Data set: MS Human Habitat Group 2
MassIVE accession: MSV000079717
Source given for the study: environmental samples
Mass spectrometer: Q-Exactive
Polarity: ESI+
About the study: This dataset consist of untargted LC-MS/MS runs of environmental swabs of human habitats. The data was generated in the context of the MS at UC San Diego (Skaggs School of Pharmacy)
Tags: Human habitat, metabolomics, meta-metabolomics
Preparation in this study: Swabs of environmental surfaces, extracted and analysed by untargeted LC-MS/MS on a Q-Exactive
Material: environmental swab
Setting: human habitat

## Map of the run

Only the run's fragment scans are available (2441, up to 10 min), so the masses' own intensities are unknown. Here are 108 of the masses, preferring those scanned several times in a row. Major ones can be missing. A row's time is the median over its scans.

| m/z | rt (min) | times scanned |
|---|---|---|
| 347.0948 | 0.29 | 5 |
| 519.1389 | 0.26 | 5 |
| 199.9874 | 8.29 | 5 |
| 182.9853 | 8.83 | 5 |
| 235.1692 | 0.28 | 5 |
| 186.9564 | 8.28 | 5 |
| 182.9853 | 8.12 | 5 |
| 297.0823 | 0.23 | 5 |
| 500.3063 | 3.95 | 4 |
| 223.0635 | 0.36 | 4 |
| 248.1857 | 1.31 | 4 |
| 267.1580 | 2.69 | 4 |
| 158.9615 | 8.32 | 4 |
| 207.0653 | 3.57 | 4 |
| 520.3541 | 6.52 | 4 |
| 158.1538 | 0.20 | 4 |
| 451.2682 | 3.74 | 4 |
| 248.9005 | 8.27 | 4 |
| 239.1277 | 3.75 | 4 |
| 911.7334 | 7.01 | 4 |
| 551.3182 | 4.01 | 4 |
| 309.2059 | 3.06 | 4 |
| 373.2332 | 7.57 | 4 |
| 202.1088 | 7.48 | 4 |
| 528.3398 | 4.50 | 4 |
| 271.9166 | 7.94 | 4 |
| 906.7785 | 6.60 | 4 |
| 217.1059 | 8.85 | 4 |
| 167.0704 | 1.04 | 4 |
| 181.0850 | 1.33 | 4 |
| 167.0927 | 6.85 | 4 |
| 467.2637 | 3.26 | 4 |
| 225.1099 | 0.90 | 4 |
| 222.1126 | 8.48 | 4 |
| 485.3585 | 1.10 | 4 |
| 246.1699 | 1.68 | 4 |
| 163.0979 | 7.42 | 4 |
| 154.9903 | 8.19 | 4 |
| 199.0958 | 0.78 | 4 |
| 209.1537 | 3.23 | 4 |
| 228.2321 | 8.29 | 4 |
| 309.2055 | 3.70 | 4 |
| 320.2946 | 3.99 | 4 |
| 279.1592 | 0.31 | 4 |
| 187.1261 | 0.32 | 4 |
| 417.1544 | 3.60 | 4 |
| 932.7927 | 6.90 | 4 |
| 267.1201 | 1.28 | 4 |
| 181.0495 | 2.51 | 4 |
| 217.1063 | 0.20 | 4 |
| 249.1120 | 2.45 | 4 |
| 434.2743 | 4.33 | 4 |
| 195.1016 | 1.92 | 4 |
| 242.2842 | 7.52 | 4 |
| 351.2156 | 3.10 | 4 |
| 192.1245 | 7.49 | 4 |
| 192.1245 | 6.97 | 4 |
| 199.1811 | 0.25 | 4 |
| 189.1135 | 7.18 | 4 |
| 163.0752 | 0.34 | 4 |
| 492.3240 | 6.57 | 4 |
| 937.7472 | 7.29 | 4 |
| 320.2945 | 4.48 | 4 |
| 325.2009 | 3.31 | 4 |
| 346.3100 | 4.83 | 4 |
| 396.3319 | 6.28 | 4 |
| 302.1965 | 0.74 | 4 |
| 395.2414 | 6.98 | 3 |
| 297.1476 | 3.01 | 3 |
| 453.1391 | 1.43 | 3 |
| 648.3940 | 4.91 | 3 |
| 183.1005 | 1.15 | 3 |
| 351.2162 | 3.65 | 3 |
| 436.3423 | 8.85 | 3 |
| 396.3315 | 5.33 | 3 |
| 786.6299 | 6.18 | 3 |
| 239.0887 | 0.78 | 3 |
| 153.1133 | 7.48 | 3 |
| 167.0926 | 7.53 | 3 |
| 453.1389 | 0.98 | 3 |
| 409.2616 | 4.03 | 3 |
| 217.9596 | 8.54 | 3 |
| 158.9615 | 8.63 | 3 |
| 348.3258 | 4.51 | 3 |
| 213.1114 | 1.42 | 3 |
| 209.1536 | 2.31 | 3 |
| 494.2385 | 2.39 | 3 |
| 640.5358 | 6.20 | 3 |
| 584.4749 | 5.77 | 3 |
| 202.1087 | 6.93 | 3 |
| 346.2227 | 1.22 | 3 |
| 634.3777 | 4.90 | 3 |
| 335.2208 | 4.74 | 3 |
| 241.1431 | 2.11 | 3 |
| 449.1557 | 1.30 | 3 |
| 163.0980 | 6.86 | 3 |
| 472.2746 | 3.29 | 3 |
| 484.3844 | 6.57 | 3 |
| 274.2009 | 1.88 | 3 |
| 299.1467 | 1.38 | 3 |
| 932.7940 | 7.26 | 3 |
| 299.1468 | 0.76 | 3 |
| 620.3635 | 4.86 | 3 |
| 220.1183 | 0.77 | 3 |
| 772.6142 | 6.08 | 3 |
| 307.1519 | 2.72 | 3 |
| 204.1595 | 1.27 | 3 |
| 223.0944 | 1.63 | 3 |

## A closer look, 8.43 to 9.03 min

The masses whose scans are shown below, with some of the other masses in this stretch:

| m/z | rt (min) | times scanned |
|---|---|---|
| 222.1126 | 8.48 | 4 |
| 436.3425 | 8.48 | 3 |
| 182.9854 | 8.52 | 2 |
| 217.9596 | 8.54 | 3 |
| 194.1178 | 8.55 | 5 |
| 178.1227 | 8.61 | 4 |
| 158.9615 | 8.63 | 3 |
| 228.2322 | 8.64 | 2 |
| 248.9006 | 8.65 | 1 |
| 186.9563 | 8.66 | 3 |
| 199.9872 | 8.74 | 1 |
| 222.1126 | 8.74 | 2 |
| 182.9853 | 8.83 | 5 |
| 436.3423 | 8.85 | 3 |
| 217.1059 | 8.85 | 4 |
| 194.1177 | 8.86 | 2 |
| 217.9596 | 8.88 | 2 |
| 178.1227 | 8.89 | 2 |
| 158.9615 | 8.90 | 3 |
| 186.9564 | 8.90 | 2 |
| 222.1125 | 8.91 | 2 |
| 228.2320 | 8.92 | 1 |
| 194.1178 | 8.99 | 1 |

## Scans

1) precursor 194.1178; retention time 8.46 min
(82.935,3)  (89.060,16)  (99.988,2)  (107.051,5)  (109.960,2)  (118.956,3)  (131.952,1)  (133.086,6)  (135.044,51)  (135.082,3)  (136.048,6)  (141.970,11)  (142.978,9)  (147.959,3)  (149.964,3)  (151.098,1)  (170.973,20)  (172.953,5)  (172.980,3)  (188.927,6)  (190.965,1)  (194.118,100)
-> Composition C11H16NO2+; not identified further. Estimated probability 0.90.
Annotated peaks: m/z 135.044 C8H7O2+ (C3H9N lost); m/z 194.118 C11H16NO2+ precursor

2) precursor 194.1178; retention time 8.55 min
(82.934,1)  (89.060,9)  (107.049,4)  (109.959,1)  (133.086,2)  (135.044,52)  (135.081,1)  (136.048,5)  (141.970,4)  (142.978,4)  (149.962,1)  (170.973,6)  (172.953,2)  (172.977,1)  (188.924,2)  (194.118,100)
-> Composition C11H16NO2+; not identified further. Estimated probability 0.99.
Annotated peaks: m/z 107.049 C7H7O+ (C4H9NO lost); m/z 135.044 C8H7O2+ (C3H9N lost); m/z 194.118 C11H16NO2+ precursor

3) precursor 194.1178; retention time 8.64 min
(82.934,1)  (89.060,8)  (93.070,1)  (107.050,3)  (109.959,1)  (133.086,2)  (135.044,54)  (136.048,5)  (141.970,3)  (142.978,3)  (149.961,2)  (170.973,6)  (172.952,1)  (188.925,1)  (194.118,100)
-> Composition C11H16NO2+; not identified further. Estimated probability 0.99.
Annotated peaks: m/z 107.050 C7H7O+ (C4H9NO lost); m/z 135.044 C8H7O2+ (C3H9N lost); m/z 194.118 C11H16NO2+ precursor

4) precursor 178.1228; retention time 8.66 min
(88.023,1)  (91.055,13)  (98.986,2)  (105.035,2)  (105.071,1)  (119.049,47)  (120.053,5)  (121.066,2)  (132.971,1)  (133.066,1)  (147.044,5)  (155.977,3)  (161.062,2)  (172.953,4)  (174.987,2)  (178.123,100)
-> Composition C11H16NO+; not identified further. Estimated probability 1.00.
Annotated peaks: m/z 91.055 C7H7+ (C4H9NO lost); m/z 119.049 C8H7O+ (C3H9N lost); m/z 178.123 C11H16NO+ precursor

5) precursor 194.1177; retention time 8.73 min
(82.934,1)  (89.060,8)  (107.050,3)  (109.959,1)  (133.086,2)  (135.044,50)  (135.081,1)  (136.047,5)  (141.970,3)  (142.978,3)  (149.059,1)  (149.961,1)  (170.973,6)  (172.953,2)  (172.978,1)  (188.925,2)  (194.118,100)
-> Composition C11H16NO2+; not identified further. Estimated probability 0.99.
Annotated peaks: m/z 107.050 C7H7O+ (C4H9NO lost); m/z 135.044 C8H7O2+ (C3H9N lost); m/z 194.118 C11H16NO2+ precursor

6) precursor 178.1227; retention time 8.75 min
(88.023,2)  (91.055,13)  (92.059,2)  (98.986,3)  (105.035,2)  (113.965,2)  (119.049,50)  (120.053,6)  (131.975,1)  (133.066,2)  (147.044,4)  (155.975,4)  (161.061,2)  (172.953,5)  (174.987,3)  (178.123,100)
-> Composition C11H16NO+; not identified further. Estimated probability 1.00.
Annotated peaks: m/z 91.055 C7H7+ (C4H9NO lost); m/z 119.049 C8H7O+ (C3H9N lost); m/z 178.123 C11H16NO+ precursor

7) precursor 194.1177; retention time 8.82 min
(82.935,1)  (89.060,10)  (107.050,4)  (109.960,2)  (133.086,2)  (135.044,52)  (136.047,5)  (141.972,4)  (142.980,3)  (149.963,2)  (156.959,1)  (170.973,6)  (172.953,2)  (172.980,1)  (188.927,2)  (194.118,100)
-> Composition C11H16NO2+; not identified further. Estimated probability 0.99.
Annotated peaks: m/z 107.050 C7H7O+ (C4H9NO lost); m/z 135.044 C8H7O2+ (C3H9N lost); m/z 194.118 C11H16NO2+ precursor

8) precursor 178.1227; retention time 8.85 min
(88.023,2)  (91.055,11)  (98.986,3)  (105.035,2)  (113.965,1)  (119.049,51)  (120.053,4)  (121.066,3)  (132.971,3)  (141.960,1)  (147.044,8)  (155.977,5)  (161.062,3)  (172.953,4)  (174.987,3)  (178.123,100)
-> Composition C11H16NO+; not identified further. Estimated probability 1.00.
Annotated peaks: m/z 91.055 C7H7+ (C4H9NO lost); m/z 119.049 C8H7O+ (C3H9N lost); m/z 178.123 C11H16NO+ precursor

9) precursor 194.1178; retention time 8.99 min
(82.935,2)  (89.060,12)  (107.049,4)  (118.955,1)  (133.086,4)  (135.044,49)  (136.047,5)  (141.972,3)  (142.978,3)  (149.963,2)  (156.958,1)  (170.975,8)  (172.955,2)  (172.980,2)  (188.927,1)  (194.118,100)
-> Composition C11H16NO2+; not identified further. Estimated probability 0.99.
Annotated peaks: m/z 107.049 C7H7O+ (C4H9NO lost); m/z 135.044 C8H7O2+ (C3H9N lost); m/z 194.118 C11H16NO2+ precursor

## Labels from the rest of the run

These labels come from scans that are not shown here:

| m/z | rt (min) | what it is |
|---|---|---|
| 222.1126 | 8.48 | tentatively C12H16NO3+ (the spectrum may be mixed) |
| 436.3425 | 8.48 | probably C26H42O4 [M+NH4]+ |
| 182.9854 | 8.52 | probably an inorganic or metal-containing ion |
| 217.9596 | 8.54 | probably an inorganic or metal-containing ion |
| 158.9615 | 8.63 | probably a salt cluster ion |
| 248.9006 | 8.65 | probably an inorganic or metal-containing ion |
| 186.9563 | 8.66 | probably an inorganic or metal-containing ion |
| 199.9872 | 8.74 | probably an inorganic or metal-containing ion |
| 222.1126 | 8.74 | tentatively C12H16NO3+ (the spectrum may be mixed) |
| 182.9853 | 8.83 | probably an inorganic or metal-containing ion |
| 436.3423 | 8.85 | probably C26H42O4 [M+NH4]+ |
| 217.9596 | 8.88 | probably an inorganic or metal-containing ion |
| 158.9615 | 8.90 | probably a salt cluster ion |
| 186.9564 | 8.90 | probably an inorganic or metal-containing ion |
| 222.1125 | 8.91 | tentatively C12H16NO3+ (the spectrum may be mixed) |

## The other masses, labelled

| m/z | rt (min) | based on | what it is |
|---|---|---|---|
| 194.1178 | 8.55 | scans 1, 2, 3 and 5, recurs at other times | C11H16NO2+ (perhaps background, or a peak's tail) |
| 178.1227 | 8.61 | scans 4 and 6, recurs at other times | C11H16NO+ (perhaps background, or a peak's tail) |
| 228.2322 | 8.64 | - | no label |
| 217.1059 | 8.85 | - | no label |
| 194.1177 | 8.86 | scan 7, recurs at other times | C11H16NO2+ (perhaps background, or a peak's tail) |
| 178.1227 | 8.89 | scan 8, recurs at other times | C11H16NO+ (perhaps background, or a peak's tail) |
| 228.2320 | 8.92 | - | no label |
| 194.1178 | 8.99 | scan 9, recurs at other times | C11H16NO2+ (perhaps background, or a peak's tail) |